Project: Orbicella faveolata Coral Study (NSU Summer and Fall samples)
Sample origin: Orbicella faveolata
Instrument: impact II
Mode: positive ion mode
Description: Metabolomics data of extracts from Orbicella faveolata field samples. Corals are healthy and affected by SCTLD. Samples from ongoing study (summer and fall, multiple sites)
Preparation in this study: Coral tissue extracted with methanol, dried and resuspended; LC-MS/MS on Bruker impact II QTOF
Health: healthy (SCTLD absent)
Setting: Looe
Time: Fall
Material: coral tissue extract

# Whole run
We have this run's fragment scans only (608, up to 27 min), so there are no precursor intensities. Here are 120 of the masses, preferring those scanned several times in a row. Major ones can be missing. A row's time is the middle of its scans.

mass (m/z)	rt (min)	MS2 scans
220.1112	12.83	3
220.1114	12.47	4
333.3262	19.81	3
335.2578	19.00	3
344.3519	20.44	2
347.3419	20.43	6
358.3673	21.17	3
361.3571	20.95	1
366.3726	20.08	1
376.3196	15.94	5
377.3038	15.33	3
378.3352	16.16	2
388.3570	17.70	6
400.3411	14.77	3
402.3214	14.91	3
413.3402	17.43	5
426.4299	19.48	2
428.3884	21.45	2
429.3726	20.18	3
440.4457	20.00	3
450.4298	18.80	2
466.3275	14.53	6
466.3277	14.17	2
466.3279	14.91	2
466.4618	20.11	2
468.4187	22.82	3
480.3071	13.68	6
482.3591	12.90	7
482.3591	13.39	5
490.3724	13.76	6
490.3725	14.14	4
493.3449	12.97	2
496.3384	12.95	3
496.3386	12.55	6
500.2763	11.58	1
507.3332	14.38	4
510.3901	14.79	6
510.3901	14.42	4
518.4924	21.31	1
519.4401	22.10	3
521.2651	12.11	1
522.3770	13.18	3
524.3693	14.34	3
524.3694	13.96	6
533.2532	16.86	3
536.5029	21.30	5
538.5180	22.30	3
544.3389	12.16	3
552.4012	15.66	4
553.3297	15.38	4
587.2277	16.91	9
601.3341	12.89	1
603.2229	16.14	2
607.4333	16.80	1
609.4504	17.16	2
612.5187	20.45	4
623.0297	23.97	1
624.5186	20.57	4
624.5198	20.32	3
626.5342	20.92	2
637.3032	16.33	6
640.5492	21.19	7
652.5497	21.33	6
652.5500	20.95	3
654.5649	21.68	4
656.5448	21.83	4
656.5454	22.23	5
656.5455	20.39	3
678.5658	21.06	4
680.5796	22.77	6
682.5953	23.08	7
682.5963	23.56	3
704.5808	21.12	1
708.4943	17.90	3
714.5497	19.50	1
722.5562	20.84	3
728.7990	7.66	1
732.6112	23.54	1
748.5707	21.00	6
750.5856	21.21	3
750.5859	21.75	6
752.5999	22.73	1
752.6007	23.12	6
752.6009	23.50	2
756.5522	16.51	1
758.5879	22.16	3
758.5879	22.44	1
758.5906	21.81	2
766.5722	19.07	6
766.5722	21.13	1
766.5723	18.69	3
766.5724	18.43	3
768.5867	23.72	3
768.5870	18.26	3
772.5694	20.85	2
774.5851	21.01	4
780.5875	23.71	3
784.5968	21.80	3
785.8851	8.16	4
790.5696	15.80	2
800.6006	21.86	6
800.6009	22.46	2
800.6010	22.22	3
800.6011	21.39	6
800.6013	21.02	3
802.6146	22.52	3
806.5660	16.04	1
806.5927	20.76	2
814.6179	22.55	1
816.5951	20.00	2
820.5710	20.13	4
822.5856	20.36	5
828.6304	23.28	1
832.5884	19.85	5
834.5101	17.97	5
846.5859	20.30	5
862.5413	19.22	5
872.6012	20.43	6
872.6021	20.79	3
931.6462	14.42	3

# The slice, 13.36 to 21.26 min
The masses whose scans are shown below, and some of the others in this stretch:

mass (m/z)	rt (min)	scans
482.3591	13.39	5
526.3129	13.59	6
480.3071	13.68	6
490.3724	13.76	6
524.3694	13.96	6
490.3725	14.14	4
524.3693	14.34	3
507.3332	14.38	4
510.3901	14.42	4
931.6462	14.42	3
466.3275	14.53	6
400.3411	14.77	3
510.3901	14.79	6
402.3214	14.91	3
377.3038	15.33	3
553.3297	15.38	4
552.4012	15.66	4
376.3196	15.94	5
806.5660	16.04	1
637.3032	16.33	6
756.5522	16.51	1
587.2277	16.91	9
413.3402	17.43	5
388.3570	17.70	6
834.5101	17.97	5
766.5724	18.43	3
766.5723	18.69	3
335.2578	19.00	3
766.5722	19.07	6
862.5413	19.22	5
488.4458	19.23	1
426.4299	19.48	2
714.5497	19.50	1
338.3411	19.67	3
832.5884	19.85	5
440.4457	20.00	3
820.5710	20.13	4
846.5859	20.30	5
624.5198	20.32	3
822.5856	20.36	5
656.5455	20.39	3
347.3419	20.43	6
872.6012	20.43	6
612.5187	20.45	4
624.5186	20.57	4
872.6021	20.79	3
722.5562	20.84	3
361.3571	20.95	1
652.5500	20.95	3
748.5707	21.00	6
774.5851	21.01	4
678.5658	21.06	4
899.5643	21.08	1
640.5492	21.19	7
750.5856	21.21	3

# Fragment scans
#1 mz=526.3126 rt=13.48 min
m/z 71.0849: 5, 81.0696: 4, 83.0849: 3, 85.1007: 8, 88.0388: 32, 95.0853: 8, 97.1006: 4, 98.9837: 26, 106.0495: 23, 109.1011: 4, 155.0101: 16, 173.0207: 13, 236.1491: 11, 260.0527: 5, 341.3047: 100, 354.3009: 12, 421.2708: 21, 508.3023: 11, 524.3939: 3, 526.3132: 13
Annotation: Tentatively the lipid LPS 18:0 (C24H48NO9P, [M+H]+).
Annotated peaks:
- 71.0849 C5H11+
- 85.1007 C6H13+
- 88.0388 C3H6NO2+
- 95.0853 C7H11+
- 98.9837 H4O4P+
- 106.0495 C3H8NO3+
- 109.1011 C8H13+
- 155.0101 C3H8O5P+
- 173.0207 C3H10O6P+
- 236.1491 C10H22NO5+
- 260.0527 C6H15NO8P+
- 341.3047 C21H41O3+
- 421.2708 C21H42O6P+
- 508.3023 C24H47NO8P+ (H2O lost)
- 526.3132 precursor

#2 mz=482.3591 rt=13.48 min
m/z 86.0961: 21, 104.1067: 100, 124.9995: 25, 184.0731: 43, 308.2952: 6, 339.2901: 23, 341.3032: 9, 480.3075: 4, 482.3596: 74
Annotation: Likely the lipid LPC O-16:0 (C24H52NO6P, [M+H]+).
Annotated peaks:
- 86.0961 C5H12N+
- 104.1067 C5H14NO+
- 124.9995 C2H6O4P+
- 184.0731 C5H15NO4P+
- 341.3032 C21H41O3+
- 482.3596 precursor

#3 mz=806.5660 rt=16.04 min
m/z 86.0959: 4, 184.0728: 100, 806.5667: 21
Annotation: C46H81NO8P+; most likely C46H80NO8P as [M+H]+. No structure assigned. Likely class: Glycerophospholipids.
Annotated peaks:
- 184.0728 C5H15NO4P+
- 806.5667 precursor

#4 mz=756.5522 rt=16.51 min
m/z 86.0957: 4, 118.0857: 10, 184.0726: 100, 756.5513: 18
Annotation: C42H79NO8P+; most likely C42H78NO8P as [M+H]+. No structure assigned.
Annotated peaks:
- 118.0857 C5H12NO2+
- 184.0726 C5H15NO4P+
- 756.5513 precursor

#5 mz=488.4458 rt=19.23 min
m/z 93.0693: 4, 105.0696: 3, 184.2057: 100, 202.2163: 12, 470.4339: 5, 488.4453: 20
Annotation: Ion formula probably C32H58NO2+.
Annotated peaks:
- 93.0693 C7H9+
- 184.2057 C12H26N+
- 202.2163 C12H28NO+
- 470.4339 C32H56NO+ (H2O lost)
- 488.4453 precursor

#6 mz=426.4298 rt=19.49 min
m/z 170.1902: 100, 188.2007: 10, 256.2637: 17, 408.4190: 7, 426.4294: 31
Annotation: C27H56NO2+; most likely C27H55NO2 as [M+H]+. No structure assigned.
Annotated peaks:
- 170.1902 C11H24N+
- 188.2007 C11H26NO+
- 256.2637 C16H34NO+
- 408.4190 C27H54NO+ (H2O lost)
- 426.4294 precursor

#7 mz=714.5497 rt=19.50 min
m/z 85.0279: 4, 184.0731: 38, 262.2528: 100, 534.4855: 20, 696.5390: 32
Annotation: C40H76NO9+ fits the precursor's mass; [M+H]+ of C40H75NO9. Structure not assigned.
Annotated peaks:
- 85.0279 C4H5O2+
- 262.2528 C18H32N+
- 534.4855 C34H64NO3+
- 696.5390 C40H74NO8+ (H2O lost)

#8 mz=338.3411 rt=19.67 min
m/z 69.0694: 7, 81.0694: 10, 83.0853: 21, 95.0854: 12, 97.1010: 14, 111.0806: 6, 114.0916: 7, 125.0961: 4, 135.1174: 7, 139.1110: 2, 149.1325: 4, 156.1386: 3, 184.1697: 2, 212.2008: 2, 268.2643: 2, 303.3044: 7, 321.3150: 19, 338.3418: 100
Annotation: C22H44NO+; most likely C22H43NO as [M+H]+. No structure assigned. Likely class: Fatty Acyls.
Annotated peaks:
- 69.0694 C5H9+
- 81.0694 C6H9+
- 83.0853 C6H11+
- 95.0854 C7H11+
- 97.1010 C7H13+
- 111.0806 C7H11O+
- 114.0916 C6H12NO+
- 125.0961 C8H13O+
- 139.1110 C9H15O+
- 149.1325 C11H17+
- 156.1386 C9H18NO+
- 184.1697 C11H22NO+
- 212.2008 C13H26NO+
- 303.3044 C22H39+ (H2O + NH3 lost)
- 321.3150 C22H41O+ (NH3 lost)
- 338.3418 precursor

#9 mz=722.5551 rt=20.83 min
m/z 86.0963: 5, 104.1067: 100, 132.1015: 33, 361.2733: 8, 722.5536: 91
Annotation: C42H76NO8+; most likely C42H75NO8 as [M+H]+. No structure assigned. Likely class: Glycerolipids.
Annotated peaks:
- 86.0963 C5H12N+
- 104.1067 C5H14NO+
- 132.1015 C6H14NO2+
- 361.2733 C23H37O3+
- 722.5536 precursor

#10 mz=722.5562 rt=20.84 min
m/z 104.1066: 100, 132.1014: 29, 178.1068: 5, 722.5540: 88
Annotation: C42H76NO8+; most likely C42H75NO8 as [M+H]+. No structure assigned. Likely class: Glycerolipids.
Annotated peaks:
- 104.1066 C5H14NO+
- 132.1014 C6H14NO2+
- 178.1068 C7H16NO4+
- 722.5540 precursor

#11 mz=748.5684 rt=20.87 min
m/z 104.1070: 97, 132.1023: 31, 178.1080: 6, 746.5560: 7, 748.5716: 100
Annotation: Ion formula probably C44H78NO8+.
Annotated peaks:
- 104.1070 C5H14NO+
- 132.1023 C6H14NO2+
- 748.5716 precursor

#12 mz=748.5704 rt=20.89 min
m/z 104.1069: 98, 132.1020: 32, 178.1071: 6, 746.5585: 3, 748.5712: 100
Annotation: Ion formula probably C44H78NO8+.
Annotated peaks:
- 104.1069 C5H14NO+
- 132.1020 C6H14NO2+
- 178.1071 C7H16NO4+
- 748.5712 precursor

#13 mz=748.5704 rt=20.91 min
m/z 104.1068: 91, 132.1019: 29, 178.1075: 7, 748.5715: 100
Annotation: Ion formula probably C44H78NO8+.
Annotated peaks:
- 104.1068 C5H14NO+
- 132.1019 C6H14NO2+
- 178.1075 C7H16NO4+
- 748.5715 precursor

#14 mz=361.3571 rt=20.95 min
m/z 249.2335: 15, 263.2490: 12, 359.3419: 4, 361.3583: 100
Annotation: Ion formula probably C24H45N2+. This scan alone may not settle the call.

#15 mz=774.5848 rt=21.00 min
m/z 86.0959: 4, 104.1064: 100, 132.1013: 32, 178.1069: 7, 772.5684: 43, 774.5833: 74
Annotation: Ion formula probably C46H80NO8+.
Annotated peaks:
- 104.1064 C5H14NO+
- 132.1013 C6H14NO2+
- 178.1069 C7H16NO4+
- 774.5833 precursor

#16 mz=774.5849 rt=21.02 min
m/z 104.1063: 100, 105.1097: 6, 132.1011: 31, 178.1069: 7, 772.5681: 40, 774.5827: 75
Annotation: Ion formula probably C46H80NO8+.
Annotated peaks:
- 104.1063 C5H14NO+
- 132.1011 C6H14NO2+
- 178.1069 C7H16NO4+
- 774.5827 precursor

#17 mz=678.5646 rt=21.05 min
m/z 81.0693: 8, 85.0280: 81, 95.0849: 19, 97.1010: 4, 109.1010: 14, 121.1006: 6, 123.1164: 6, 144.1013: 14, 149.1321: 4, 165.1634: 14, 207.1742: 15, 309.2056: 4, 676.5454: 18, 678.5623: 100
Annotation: Ion formula probably C41H76NO6+. This spectrum alone may not be enough to confirm it.
Annotated peaks:
- 81.0693 C6H9+
- 85.0280 C4H5O2+
- 95.0849 C7H11+
- 97.1010 C7H13+
- 109.1010 C8H13+
- 121.1006 C9H13+
- 123.1164 C9H15+
- 149.1321 C11H17+
- 165.1634 C12H21+
- 207.1742 C14H23O+
- 309.2056 C18H29O4+
- 678.5623 precursor

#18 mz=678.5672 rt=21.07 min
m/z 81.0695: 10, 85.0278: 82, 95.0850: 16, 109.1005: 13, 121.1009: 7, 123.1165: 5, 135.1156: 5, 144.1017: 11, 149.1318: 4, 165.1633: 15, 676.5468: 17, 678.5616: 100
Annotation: Fragments with one fitting formula: 165.1633 C12H21+, 144.1017 C7H14NO2+, 135.1156 C10H15+, 123.1165 C9H15+, 121.1009 C9H13+, 109.1005 C8H13+, 95.0850 C7H11+, 85.0278 C4H5O2+, 81.0695 C6H9+. Tentative formulas, best first: C41H76NO6+ 0.17. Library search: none.

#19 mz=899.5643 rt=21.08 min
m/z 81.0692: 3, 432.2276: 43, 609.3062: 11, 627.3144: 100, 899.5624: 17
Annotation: Ion formula probably C56H75N4O6+. Another ion of the same compound would help confirm this.
Annotated peaks:
- 432.2276 C26H30N3O3+
- 627.3144 C36H43N4O6+
- 899.5624 precursor

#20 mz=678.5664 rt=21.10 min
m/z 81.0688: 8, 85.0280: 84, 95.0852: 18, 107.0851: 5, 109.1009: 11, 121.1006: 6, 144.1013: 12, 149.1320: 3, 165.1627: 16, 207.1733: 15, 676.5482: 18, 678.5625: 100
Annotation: Fragments with one fitting formula: 165.1627 C12H21+, 144.1013 C7H14NO2+, 121.1006 C9H13+, 109.1009 C8H13+, 107.0851 C8H11+, 95.0852 C7H11+, 85.0280 C4H5O2+, 81.0688 C6H9+. Tentative formulas, best first: C41H76NO6+ 0.44. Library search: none.

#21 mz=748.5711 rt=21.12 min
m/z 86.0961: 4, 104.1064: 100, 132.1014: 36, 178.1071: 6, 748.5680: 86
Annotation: Ion formula probably C44H78NO8+.
Annotated peaks:
- 104.1064 C5H14NO+
- 132.1014 C6H14NO2+
- 178.1071 C7H16NO4+
- 748.5680 precursor

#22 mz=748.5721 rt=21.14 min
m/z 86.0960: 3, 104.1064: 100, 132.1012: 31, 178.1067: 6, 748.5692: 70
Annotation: Ion formula probably C44H78NO8+.
Annotated peaks:
- 104.1064 C5H14NO+
- 132.1012 C6H14NO2+
- 178.1067 C7H16NO4+
- 748.5692 precursor

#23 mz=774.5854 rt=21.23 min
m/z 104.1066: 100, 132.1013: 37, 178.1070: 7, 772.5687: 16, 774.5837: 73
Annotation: Ion formula probably C46H80NO8+.
Annotated peaks:
- 104.1066 C5H14NO+
- 132.1013 C6H14NO2+
- 178.1070 C7H16NO4+
- 774.5837 precursor

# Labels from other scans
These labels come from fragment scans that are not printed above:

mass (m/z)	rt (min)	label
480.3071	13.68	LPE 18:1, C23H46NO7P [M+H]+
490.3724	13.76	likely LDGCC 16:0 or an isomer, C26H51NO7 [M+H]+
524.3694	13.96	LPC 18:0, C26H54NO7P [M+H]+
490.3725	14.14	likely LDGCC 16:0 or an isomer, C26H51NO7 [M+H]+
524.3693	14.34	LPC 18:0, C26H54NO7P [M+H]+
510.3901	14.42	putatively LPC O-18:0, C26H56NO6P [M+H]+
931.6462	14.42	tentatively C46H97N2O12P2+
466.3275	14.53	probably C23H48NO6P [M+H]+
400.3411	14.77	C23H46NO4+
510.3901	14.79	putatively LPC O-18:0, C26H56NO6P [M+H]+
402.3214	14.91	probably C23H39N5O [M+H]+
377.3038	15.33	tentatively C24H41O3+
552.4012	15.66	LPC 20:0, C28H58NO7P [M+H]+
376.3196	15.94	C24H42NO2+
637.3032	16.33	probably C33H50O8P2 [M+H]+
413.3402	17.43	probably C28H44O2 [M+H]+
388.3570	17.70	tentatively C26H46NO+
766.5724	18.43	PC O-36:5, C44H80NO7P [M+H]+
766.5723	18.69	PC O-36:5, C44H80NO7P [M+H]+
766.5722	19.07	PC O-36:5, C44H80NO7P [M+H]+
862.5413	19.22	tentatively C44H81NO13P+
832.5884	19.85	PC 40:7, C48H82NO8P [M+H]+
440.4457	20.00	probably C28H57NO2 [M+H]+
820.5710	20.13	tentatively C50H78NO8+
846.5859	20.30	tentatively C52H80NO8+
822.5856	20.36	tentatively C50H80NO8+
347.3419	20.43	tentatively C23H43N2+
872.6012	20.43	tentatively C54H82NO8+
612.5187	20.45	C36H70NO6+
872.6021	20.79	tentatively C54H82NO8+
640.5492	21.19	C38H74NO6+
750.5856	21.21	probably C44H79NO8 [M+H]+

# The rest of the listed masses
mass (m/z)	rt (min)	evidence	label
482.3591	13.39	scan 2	likely LPC O-16:0, C24H52NO6P [M+H]+
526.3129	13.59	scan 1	tentatively LPS 18:0, C24H48NO9P [M+H]+
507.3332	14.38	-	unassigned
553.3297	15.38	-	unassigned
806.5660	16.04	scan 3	probably C46H80NO8P [M+H]+
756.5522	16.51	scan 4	probably C42H78NO8P [M+H]+
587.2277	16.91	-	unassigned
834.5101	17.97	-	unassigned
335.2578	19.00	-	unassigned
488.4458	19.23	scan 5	tentatively C32H58NO2+
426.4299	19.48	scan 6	probably C27H55NO2 [M+H]+
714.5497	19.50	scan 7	probably C40H75NO9 [M+H]+
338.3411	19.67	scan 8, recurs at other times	probably C22H43NO [M+H]+ (perhaps background, or a peak's tail)
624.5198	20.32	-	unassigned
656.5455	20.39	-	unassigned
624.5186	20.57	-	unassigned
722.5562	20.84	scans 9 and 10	probably C42H75NO8 [M+H]+
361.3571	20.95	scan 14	tentatively C24H45N2+
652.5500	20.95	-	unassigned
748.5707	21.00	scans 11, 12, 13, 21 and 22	tentatively C44H78NO8+
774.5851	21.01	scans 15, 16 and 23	tentatively C46H80NO8+
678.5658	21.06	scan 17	tentatively C41H76NO6+
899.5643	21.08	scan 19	tentatively C56H75N4O6+